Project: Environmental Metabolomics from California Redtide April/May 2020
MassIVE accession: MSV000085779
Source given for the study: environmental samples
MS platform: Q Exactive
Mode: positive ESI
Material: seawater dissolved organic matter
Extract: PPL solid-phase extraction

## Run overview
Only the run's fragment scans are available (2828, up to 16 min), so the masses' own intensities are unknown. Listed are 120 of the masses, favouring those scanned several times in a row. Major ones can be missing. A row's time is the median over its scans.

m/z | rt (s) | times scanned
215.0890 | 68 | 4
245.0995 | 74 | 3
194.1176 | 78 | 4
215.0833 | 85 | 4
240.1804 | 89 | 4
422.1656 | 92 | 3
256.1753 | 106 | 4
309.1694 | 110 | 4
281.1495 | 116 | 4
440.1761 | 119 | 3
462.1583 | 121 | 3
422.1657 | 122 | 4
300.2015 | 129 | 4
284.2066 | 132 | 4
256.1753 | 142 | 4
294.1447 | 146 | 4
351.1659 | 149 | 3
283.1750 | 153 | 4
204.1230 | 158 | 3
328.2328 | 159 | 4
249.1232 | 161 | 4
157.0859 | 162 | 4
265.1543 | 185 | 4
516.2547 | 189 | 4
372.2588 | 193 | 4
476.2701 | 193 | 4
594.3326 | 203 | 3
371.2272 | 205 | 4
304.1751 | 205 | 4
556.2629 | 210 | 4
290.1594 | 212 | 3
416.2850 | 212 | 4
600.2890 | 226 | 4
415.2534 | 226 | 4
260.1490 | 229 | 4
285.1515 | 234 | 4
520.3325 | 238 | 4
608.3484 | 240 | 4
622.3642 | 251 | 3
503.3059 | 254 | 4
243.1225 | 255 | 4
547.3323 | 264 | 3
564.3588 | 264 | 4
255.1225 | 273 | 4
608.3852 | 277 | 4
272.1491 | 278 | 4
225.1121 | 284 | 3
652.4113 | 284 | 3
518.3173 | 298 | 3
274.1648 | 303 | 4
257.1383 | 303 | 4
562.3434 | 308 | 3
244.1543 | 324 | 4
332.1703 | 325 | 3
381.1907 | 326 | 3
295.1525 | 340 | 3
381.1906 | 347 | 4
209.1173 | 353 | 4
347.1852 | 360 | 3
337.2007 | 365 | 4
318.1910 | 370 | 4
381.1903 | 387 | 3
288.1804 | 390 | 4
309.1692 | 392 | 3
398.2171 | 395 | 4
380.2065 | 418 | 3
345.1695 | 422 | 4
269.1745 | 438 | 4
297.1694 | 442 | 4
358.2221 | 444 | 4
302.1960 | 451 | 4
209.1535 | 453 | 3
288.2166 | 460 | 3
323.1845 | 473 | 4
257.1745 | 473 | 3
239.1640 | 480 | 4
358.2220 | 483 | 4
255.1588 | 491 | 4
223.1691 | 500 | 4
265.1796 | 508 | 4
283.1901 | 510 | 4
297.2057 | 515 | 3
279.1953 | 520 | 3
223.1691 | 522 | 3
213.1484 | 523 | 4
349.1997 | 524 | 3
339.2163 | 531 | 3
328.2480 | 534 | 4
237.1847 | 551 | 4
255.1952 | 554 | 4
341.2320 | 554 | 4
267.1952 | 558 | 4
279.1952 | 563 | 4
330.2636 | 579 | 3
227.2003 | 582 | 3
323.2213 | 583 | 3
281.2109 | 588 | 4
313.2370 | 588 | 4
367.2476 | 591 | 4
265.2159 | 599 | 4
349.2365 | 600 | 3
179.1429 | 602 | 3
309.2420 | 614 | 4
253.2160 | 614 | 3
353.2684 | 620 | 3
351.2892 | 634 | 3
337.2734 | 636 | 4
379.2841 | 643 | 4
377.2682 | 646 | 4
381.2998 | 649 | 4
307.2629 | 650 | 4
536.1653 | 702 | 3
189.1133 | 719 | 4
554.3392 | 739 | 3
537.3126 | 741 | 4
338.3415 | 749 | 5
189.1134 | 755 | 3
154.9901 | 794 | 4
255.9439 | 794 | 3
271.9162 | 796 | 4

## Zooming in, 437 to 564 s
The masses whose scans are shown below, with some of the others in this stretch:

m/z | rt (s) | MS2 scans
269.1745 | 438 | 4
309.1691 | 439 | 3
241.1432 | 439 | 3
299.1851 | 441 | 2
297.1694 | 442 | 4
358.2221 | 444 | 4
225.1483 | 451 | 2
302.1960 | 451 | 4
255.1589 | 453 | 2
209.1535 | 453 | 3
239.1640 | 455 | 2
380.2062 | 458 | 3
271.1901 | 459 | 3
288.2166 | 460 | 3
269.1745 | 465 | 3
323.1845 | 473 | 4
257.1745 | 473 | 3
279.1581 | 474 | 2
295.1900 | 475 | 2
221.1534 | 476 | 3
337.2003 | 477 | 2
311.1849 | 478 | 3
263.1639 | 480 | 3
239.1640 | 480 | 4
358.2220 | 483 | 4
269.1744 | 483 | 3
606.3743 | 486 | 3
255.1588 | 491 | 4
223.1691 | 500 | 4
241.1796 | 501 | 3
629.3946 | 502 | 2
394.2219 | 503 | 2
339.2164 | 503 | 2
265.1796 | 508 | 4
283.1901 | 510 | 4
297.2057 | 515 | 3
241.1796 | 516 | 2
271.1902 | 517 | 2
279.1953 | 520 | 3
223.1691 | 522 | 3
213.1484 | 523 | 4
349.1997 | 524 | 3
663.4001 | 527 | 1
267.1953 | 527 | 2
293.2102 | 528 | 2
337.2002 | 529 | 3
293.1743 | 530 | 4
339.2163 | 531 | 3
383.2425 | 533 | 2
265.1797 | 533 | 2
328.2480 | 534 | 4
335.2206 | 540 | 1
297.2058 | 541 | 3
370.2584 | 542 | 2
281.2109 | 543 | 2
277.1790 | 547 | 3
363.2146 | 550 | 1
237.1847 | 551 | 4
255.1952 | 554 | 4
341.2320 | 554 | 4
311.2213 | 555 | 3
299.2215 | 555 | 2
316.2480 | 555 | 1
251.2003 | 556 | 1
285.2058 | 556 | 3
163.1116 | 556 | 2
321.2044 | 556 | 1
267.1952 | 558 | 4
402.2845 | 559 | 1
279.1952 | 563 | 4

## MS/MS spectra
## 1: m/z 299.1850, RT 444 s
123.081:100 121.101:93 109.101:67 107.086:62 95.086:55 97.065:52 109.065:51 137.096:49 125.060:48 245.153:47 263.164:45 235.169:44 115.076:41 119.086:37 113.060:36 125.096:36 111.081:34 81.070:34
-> Composition C16H27O5+; not identified further. Confidence 1.00.
Fragment ions:
- 263.164 C16H23O3+ (2 H2O lost)
- 245.153 C16H21O2+ (3 H2O lost)
- 235.169 C15H23O2+ (CH2O2 + H2O lost)
- 125.096 C8H13O+
- 125.060 C7H9O2+
- 119.086 C9H11+
- 115.076 C6H11O2+
- 113.060 C6H9O2+
- 111.081 C7H11O+
- 109.101 C8H13+
- 109.065 C7H9O+
- 107.086 C8H11+
- 97.065 C6H9O+
- 95.086 C7H11+
- 81.070 C6H9+

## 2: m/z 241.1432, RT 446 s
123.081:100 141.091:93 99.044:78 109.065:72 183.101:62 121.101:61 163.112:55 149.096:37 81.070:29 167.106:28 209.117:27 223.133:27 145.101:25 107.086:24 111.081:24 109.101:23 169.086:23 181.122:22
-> Composition C13H21O4+; not identified further. Confidence 1.00.
Fragment ions:
- 223.133 C13H19O3+ (H2O lost)
- 209.117 C12H17O3+ (CH4O lost)
- 183.101 C10H15O3+ (C3H6O lost)
- 181.122 C11H17O2+ (C2H4O2 lost)
- 169.086 C9H13O3+ (C4H8O lost)
- 167.106 C10H15O2+ (C3H6O2 lost)
- 163.112 C11H15O+ (C2H6O3 lost)
- 145.101 C11H13+
- 141.091 C8H13O2+
- 111.081 C7H11O+
- 109.101 C8H13+
- 109.065 C7H9O+
- 107.086 C8H11+
- 99.044 C5H7O2+
- 81.070 C6H9+

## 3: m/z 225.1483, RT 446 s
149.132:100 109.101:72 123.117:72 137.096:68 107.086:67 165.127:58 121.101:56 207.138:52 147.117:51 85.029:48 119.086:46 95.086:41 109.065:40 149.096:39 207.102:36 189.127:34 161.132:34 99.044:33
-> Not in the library, but it fragments like Walleminone (C=C1CC(O)C(O)C(C)C(=O)CC2C1CC2(C)C) offset by -28.0313 = -C2H4. So [M+H]+ of C13H20O3. Treat the relationship as a lead only.
Fragment ions:
- 207.138 C13H19O2+ (H2O lost)
- 189.127 C13H17O+ (2 H2O lost)
- 161.132 C12H17+ (CH2O2 + H2O lost)
- 119.086 C9H11+
- 109.101 C8H13+
- 109.065 C7H9O+
- 107.086 C8H11+
- 99.044 C5H7O2+
- 95.086 C7H11+
- 85.029 C4H5O2+

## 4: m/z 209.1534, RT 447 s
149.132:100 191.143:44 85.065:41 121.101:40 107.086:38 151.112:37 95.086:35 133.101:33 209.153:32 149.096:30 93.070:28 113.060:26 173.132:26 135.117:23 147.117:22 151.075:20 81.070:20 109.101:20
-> Composition C13H21O2+; not identified further. Confidence 1.00.
Fragment ions:
- 209.153 C13H21O2+ (precursor)
- 191.143 C13H19O+ (H2O lost)
- 173.132 C13H17+ (2 H2O lost)
- 151.112 C10H15O+ (C3H6O lost)
- 151.075 C9H11O2+ (C4H10 lost)
- 149.132 C11H17+ (C2H4O2 lost)
- 113.060 C6H9O2+ (C7H12 lost)
- 109.101 C8H13+
- 107.086 C8H11+
- 95.086 C7H11+
- 93.070 C7H9+
- 85.065 C5H9O+
- 81.070 C6H9+

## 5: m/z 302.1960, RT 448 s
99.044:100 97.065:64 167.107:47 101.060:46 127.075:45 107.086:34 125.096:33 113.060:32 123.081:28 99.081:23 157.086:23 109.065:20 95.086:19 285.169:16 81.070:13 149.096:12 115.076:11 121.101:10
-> Composition C15H28NO5+; not identified further. Confidence 0.98.
Fragment ions:
- 167.107 C10H15O2+
- 157.086 C8H13O3+
- 127.075 C7H11O2+
- 125.096 C8H13O+
- 115.076 C6H11O2+
- 113.060 C6H9O2+
- 109.065 C7H9O+
- 107.086 C8H11+
- 101.060 C5H9O2+
- 99.081 C6H11O+
- 99.044 C5H7O2+
- 97.065 C6H9O+
- 95.086 C7H11+
- 81.070 C6H9+

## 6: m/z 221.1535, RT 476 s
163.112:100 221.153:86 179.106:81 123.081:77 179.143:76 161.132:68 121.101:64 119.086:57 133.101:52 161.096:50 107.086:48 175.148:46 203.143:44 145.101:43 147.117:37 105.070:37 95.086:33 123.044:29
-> Composition C14H21O2+; not identified further. Confidence 1.00.
Fragment ions:
- 221.153 C14H21O2+ (precursor)
- 203.143 C14H19O+ (H2O lost)
- 179.143 C12H19O+ (C2H2O lost)
- 179.106 C11H15O2+ (C3H6 lost)
- 175.148 C13H19+ (CH2O2 lost)
- 163.112 C11H15O+ (C3H6O lost)
- 161.132 C12H17+ (C2H4O2 lost)
- 161.096 C11H13O+ (C3H8O lost)
- 145.101 C11H13+ (C3H8O2 lost)
- 123.044 C7H7O2+ (C7H14 lost)
- 119.086 C9H11+
- 107.086 C8H11+
- 105.070 C8H9+
- 95.086 C7H11+

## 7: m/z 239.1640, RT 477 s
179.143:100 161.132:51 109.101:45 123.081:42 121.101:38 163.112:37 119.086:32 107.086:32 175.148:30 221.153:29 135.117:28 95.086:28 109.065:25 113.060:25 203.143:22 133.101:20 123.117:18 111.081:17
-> Composition C14H23O3+; not identified further. Confidence 1.00.
Fragment ions:
- 221.153 C14H21O2+ (H2O lost)
- 203.143 C14H19O+ (2 H2O lost)
- 179.143 C12H19O+ (C2H4O2 lost)
- 175.148 C13H19+ (CH2O2 + H2O lost)
- 163.112 C11H15O+ (C3H8O2 lost)
- 161.132 C12H17+ (C2H6O3 lost)
- 119.086 C9H11+
- 113.060 C6H9O2+
- 111.081 C7H11O+
- 109.101 C8H13+
- 109.065 C7H9O+
- 107.086 C8H11+
- 95.086 C7H11+

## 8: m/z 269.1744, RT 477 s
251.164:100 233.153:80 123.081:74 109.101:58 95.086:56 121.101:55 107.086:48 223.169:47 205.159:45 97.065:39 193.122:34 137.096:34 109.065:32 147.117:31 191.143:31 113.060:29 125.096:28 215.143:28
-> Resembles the [M+H-H2O]+ spectrum of Dihydroartemisinin (CC1CCC2C(C)C(O)OC3OC4(C)CCC1C32OO4, m/z 267.1591); the precursor differs by +H2. Ion formula C15H25O4+. Reads as two more hydrogens (a reduced form). The link is tentative.
Fragment ions:
- 251.164 C15H23O3+ (H2O lost)
- 233.153 C15H21O2+ (2 H2O lost)
- 223.169 C14H23O2+ (CH2O2 lost)
- 215.143 C15H19O+ (3 H2O lost)
- 205.159 C14H21O+ (CH2O2 + H2O lost)
- 193.122 C12H17O2+ (C3H8O2 lost)
- 191.143 C13H19O+ (C2H6O3 lost)
- 125.096 C8H13O+
- 109.101 C8H13+
- 109.065 C7H9O+
- 107.086 C8H11+
- 97.065 C6H9O+
- 95.086 C7H11+

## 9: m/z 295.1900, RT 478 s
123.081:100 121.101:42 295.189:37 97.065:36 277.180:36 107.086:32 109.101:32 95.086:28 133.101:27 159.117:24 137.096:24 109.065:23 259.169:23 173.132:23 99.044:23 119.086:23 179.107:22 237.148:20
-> Composition C17H27O4+; not identified further. Confidence 0.99.
Fragment ions:
- 295.189 C17H27O4+ (precursor)
- 277.180 C17H25O3+ (H2O lost)
- 259.169 C17H23O2+ (2 H2O lost)
- 179.107 C11H15O2+
- 173.132 C13H17+
- 159.117 C12H15+
- 119.086 C9H11+
- 109.101 C8H13+
- 109.065 C7H9O+
- 107.086 C8H11+
- 99.044 C5H7O2+
- 97.065 C6H9O+
- 95.086 C7H11+

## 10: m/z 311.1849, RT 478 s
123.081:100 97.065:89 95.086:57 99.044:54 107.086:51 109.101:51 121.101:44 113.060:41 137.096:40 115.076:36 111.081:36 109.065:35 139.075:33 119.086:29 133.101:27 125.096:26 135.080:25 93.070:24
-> Composition C17H27O5+; not identified further. Confidence 0.93.
Fragment ions:
- 139.075 C8H11O2+
- 125.096 C8H13O+
- 119.086 C9H11+
- 115.076 C6H11O2+
- 113.060 C6H9O2+
- 111.081 C7H11O+
- 109.101 C8H13+
- 109.065 C7H9O+
- 107.086 C8H11+
- 99.044 C5H7O2+
- 97.065 C6H9O+
- 95.086 C7H11+
- 93.070 C7H9+

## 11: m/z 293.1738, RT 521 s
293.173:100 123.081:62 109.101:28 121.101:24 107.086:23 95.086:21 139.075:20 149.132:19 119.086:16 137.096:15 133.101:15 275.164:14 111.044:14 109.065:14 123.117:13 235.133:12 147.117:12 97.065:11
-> Losses from the precursor: H2O to 275.164. Ranked ion formulas (unconfirmed): C17H25O4+, score 0.89. The first would be C17H24O4 as [M+H]+. Under C17H25O4+: assigned ions: 275.164 C17H23O3+, 235.133 C14H19O3+, 149.132 C11H17+, 139.075 C8H11O2+, 119.086 C9H11+, 111.044 C6H7O2+, 109.101 C8H13+, 109.065 C7H9O+, 107.086 C8H11+, 97.065 C6H9O+, 95.086 C7H11+. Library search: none. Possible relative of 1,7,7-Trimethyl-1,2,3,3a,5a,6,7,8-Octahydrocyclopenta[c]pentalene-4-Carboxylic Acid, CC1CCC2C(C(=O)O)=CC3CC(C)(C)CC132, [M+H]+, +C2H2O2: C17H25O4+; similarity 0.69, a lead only.

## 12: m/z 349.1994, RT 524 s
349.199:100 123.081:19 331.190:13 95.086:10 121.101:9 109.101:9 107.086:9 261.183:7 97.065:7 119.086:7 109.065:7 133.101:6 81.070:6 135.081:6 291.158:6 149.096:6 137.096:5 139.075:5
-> Losses from the precursor: H2O to 331.190. Fragments with one fitting formula: 119.086 C9H11+, 109.101 C8H13+, 109.065 C7H9O+, 107.086 C8H11+, 97.065 C6H9O+, 95.086 C7H11+, 81.070 C6H9+. Ranked ion formulas (unconfirmed): C15H30ClN4O3+, score 0.10. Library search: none. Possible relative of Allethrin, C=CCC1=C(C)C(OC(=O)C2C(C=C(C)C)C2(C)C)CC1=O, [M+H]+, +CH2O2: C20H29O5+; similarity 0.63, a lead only.

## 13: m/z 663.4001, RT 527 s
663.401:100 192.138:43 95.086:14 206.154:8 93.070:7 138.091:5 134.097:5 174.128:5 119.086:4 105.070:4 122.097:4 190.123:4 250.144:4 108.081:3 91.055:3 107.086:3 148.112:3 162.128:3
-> Fragments with one fitting formula: 174.128 C12H16N+, 148.112 C10H14N+, 138.091 C8H12NO+, 134.097 C9H12N+, 122.097 C8H12N+, 119.086 C9H11+, 108.081 C7H10N+, 107.086 C8H11+, 105.070 C8H9+, 95.086 C7H11+, 93.070 C7H9+, 91.055 C7H7+. Ranked ion formulas (unconfirmed): C39H55N2O7+, score 0.31. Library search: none.

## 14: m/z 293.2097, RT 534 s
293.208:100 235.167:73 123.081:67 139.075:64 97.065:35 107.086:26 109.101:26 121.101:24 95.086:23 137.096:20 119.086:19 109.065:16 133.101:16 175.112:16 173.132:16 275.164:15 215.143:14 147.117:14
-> Fragments with one fitting formula: 173.132 C13H17+, 119.086 C9H11+, 109.101 C8H13+, 109.065 C7H9O+, 107.086 C8H11+, 97.065 C6H9O+, 95.086 C7H11+. No formula scored well. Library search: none.

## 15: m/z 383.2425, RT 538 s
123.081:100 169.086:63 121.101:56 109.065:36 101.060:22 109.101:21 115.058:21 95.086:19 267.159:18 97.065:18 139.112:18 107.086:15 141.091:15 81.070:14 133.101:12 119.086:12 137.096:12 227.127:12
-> Ion C21H35O6+, likely [M+H]+ of C21H34O6; structure open. Confidence 0.85.
Fragment ions:
- 267.159 C15H23O4+
- 169.086 C9H13O3+
- 141.091 C8H13O2+
- 139.112 C9H15O+
- 119.086 C9H11+
- 109.101 C8H13+
- 109.065 C7H9O+
- 107.086 C8H11+
- 101.060 C5H9O2+
- 97.065 C6H9O+
- 95.086 C7H11+
- 81.070 C6H9+

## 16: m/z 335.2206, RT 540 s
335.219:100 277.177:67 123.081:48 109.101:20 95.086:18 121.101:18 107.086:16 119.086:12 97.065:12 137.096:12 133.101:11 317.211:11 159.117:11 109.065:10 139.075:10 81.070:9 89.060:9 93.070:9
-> Losses from the precursor: H2O to 317.211. Fragments with one fitting formula: 159.117 C12H15+, 119.086 C9H11+, 109.101 C8H13+, 109.065 C7H9O+, 107.086 C8H11+, 97.065 C6H9O+, 95.086 C7H11+, 93.070 C7H9+, 89.060 C4H9O2+, 81.070 C6H9+. No formula scored well. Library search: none.

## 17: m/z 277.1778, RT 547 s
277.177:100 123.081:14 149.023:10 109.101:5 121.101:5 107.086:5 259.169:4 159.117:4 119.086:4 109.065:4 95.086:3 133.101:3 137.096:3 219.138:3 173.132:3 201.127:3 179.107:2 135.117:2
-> Tentative composition C15H26NaO3+. This ion alone may not settle the call. Confidence 0.69.
Fragment ions:
- 277.177 C15H26NaO3+ (precursor)
- 179.107 C11H15O2+
- 173.132 C13H17+
- 159.117 C12H15+
- 119.086 C9H11+
- 109.101 C8H13+
- 109.065 C7H9O+
- 107.086 C8H11+
- 95.086 C7H11+

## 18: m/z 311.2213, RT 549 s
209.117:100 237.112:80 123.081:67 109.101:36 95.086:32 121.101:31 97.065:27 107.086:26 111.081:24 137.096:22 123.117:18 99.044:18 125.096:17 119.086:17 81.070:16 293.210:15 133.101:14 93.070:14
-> Composition C18H31O4+; not identified further. Confidence 0.99.
Fragment ions:
- 209.117 C12H17O3+
- 125.096 C8H13O+
- 119.086 C9H11+
- 111.081 C7H11O+
- 109.101 C8H13+
- 107.086 C8H11+
- 99.044 C5H7O2+
- 97.065 C6H9O+
- 95.086 C7H11+
- 93.070 C7H9+
- 81.070 C6H9+

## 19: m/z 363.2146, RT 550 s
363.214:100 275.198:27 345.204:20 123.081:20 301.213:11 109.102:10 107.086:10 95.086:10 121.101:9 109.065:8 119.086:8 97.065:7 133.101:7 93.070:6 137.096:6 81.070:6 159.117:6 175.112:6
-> Ion C19H32NaO5+, likely [M+Na]+ of C19H32O5; structure open. This ion alone may not settle the call. Confidence 0.72.
Fragment ions:
- 363.214 C19H32NaO5+ (precursor)
- 345.204 C19H30NaO4+ (H2O lost)
- 275.198 C16H28NaO2+ (C3H4O3 lost)
- 175.112 C12H15O+
- 159.117 C12H15+
- 119.086 C9H11+
- 109.102 C8H13+
- 109.065 C7H9O+
- 107.086 C8H11+
- 97.065 C6H9O+
- 95.086 C7H11+
- 93.070 C7H9+
- 81.070 C6H9+

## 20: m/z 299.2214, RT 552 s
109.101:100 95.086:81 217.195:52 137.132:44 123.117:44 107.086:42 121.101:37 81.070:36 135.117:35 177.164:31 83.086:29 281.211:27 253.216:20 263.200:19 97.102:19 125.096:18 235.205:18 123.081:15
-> Ion C17H31O4+, likely [M+H]+ of C17H30O4; structure open. Confidence 0.85.
Fragment ions:
- 281.211 C17H29O3+ (H2O lost)
- 253.216 C16H29O2+ (CH2O2 lost)
- 235.205 C16H27O+ (CH2O2 + H2O lost)
- 217.195 C16H25+
- 177.164 C13H21+
- 137.132 C10H17+
- 125.096 C8H13O+
- 109.101 C8H13+
- 107.086 C8H11+
- 97.102 C7H13+
- 95.086 C7H11+
- 83.086 C6H11+
- 81.070 C6H9+

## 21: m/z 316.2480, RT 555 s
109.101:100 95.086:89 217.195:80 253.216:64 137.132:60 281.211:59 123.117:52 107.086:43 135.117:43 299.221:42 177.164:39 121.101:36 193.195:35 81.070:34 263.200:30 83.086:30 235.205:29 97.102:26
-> Comes out with scan 20, and together they fit one molecule, C17H30O4, as [M+H]+ there and [M+NH4]+ here. The ion is then C17H34NO4+.
Fragment ions:
- 253.216 C16H29O2+ (CH5NO2 lost)
- 235.205 C16H27O+
- 217.195 C16H25+
- 193.195 C14H25+
- 137.132 C10H17+
- 109.101 C8H13+
- 107.086 C8H11+
- 97.102 C7H13+
- 95.086 C7H11+
- 83.086 C6H11+
- 81.070 C6H9+

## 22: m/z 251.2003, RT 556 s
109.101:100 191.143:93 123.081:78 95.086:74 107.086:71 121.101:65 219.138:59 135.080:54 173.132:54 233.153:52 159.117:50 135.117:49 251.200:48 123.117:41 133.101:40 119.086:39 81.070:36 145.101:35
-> Composition C16H27O2+; not identified further. Confidence 1.00.
Fragment ions:
- 251.200 C16H27O2+ (precursor)
- 191.143 C13H19O+ (C3H8O lost)
- 173.132 C13H17+
- 119.086 C9H11+
- 109.101 C8H13+
- 107.086 C8H11+
- 95.086 C7H11+
- 81.070 C6H9+

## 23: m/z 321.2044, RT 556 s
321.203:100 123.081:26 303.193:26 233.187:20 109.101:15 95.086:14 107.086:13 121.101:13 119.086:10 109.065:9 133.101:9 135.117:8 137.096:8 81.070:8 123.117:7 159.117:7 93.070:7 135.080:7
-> Comes out with scan 20, and the two masses fit one molecule, C17H30O4, as [M+H]+ there and [M+Na]+ here. So this ion is probably C17H30NaO4+.
Fragment ions:
- 321.203 C17H30NaO4+ (precursor)
- 303.193 C17H28NaO3+ (H2O lost)
- 233.187 C14H26NaO+ (C3H4O3 lost)
- 159.117 C12H15+
- 119.086 C9H11+
- 109.101 C8H13+
- 109.065 C7H9O+
- 107.086 C8H11+
- 95.086 C7H11+
- 93.070 C7H9+
- 81.070 C6H9+

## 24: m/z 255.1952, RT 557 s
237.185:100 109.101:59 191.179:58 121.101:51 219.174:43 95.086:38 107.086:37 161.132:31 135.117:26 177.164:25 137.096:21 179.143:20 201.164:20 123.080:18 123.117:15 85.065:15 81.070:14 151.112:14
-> Ion C15H27O3+, likely [M+H]+ of C15H26O3; structure open. Confidence 0.86.
Fragment ions:
- 237.185 C15H25O2+ (H2O lost)
- 219.174 C15H23O+ (2 H2O lost)
- 201.164 C15H21+ (3 H2O lost)
- 191.179 C14H23+ (CH2O2 + H2O lost)
- 179.143 C12H19O+ (C3H8O2 lost)
- 177.164 C13H21+ (C2H6O3 lost)
- 161.132 C12H17+
- 151.112 C10H15O+
- 109.101 C8H13+
- 107.086 C8H11+
- 95.086 C7H11+
- 85.065 C5H9O+
- 81.070 C6H9+

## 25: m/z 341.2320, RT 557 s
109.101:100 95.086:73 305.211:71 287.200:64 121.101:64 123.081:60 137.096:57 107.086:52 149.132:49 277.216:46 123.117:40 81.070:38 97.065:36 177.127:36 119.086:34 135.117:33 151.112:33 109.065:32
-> Elutes with scan 19, and the two masses fit one molecule, C19H32O5, as [M+Na]+ there and [M+H]+ here. So this ion is probably C19H33O5+.
Fragment ions:
- 305.211 C19H29O3+ (2 H2O lost)
- 277.216 C18H29O2+ (CH2O2 + H2O lost)
- 177.127 C12H17O+
- 151.112 C10H15O+
- 149.132 C11H17+
- 119.086 C9H11+
- 109.101 C8H13+
- 109.065 C7H9O+
- 107.086 C8H11+
- 97.065 C6H9O+
- 95.086 C7H11+
- 81.070 C6H9+

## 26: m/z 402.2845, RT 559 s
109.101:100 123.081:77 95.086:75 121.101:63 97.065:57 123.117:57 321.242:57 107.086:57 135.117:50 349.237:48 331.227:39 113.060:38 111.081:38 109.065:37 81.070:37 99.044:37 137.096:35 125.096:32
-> Composition C21H40NO6+; not identified further. Confidence 1.00.
Fragment ions:
- 331.227 C21H31O3+
- 125.096 C8H13O+
- 113.060 C6H9O2+
- 111.081 C7H11O+
- 109.101 C8H13+
- 109.065 C7H9O+
- 107.086 C8H11+
- 99.044 C5H7O2+
- 97.065 C6H9O+
- 95.086 C7H11+
- 81.070 C6H9+

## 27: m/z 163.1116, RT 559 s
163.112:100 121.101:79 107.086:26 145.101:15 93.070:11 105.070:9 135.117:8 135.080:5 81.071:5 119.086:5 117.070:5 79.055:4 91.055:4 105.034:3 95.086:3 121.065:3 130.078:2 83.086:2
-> Composition C11H15O+; not identified further. Confidence 1.00.
Fragment ions:
- 163.112 C11H15O+ (precursor)
- 145.101 C11H13+ (H2O lost)
- 119.086 C9H11+ (C2H4O lost)
- 117.070 C9H9+ (C2H6O lost)
- 107.086 C8H11+ (C3H4O lost)
- 105.070 C8H9+ (C3H6O lost)
- 105.034 C7H5O+ (C4H10 lost)
- 95.086 C7H11+ (C4H4O lost)
- 93.070 C7H9+ (C4H6O lost)
- 91.055 C7H7+ (C4H8O lost)
- 81.071 C6H9+ (C5H6O lost)
- 79.055 C6H7+ (C5H8O lost)

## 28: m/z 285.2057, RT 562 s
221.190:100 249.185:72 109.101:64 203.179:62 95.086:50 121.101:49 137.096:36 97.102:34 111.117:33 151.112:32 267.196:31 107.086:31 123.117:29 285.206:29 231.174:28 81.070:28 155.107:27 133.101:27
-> Composition C16H29O4+; not identified further. Confidence 0.99.
Fragment ions:
- 285.206 C16H29O4+ (precursor)
- 267.196 C16H27O3+ (H2O lost)
- 249.185 C16H25O2+ (2 H2O lost)
- 231.174 C16H23O+ (3 H2O lost)
- 221.190 C15H25O+ (CH2O2 + H2O lost)
- 203.179 C15H23+
- 155.107 C9H15O2+
- 151.112 C10H15O+
- 111.117 C8H15+
- 109.101 C8H13+
- 107.086 C8H11+
- 97.102 C7H13+
- 95.086 C7H11+
- 81.070 C6H9+

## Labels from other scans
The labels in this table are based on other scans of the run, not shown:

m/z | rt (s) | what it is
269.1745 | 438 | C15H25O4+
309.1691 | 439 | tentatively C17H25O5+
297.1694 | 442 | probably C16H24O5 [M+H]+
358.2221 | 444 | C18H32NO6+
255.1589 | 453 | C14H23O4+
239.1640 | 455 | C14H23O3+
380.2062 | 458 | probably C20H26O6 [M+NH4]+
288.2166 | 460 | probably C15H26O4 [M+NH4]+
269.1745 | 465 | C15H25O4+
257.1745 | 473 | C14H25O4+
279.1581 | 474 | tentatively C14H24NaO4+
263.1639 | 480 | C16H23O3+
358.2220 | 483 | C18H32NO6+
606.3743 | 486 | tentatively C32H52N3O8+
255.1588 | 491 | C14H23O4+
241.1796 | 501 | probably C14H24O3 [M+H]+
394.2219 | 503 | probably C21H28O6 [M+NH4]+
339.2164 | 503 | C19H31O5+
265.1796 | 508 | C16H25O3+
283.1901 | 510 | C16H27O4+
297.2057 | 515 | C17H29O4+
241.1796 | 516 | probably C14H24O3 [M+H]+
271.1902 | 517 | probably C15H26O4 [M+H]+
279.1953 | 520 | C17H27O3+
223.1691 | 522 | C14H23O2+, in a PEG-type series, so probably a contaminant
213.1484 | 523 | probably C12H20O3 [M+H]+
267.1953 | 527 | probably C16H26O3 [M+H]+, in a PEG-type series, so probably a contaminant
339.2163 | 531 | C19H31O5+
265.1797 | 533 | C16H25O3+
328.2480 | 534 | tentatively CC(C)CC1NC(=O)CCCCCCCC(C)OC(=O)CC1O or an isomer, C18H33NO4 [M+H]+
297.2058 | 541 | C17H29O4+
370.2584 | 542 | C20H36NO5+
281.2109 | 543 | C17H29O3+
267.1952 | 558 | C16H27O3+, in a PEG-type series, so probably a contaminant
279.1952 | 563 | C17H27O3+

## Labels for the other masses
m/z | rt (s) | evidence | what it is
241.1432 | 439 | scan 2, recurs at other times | C13H21O4+ (perhaps background, or a peak's tail)
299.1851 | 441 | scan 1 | C16H27O5+
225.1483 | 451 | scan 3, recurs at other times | probably C13H20O3 [M+H]+ (perhaps background, or a peak's tail)
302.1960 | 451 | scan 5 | C15H28NO5+
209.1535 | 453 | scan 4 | C13H21O2+
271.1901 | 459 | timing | probably [M+H]+ of the molecule that gives 288.2166 (C15H26O4)
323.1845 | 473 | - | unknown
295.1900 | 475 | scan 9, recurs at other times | C17H27O4+ (perhaps background, or a peak's tail)
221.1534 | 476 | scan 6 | C14H21O2+
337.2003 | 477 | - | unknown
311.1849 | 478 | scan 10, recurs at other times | C17H27O5+ (perhaps background, or a peak's tail)
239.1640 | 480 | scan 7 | C14H23O3+
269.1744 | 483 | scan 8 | C15H25O4+
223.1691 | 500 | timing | probably [M+H-H2O]+ of the molecule that gives 241.1796 (C14H24O3)
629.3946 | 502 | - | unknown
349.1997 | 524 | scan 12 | unknown
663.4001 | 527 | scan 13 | unknown
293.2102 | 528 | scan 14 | unknown
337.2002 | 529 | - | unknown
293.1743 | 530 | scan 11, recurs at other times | unknown (perhaps background, or a peak's tail)
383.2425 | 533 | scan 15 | probably C21H34O6 [M+H]+
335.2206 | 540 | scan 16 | unknown
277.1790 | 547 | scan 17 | tentatively C15H26NaO3+
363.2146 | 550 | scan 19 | probably C19H32O5 [M+Na]+
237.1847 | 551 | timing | probably [M+H-H2O]+ of the molecule that gives 255.1952 (C15H26O3)
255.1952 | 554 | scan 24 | probably C15H26O3 [M+H]+
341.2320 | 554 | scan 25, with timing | probably [M+H]+ of the molecule that gives 363.2146 (C19H32O5)
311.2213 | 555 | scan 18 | C18H31O4+, in a PEG-type series, so probably a contaminant
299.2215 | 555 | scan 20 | probably C17H30O4 [M+H]+
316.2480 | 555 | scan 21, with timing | probably [M+NH4]+ of the molecule that gives 299.2215 (C17H30O4)
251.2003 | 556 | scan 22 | C16H27O2+
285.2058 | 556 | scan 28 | C16H29O4+
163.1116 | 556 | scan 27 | C11H15O+
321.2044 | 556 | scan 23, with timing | probably [M+Na]+ of the molecule that gives 299.2215 (C17H30O4)
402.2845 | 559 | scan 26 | C21H40NO6+

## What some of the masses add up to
- At 460 s, 2 masses probably come from one molecule, C15H26O4: 288.2166 [M+NH4]+ and 271.1901 [M+H]+.
- At 501 s, 2 masses probably come from one molecule, C14H24O3: 241.1796 [M+H]+ and 223.1691 [M+H-H2O]+.
- At 550 s, 2 masses probably come from one molecule, C19H32O5: 363.2146 [M+Na]+ and 341.2320 [M+H]+.
- At 554 s, 2 masses probably come from one molecule, C15H26O3: 255.1952 [M+H]+ and 237.1847 [M+H-H2O]+.
- At 555 s, 3 masses probably come from one molecule, C17H30O4: 299.2215 [M+H]+, 321.2044 [M+Na]+ and 316.2480 [M+NH4]+.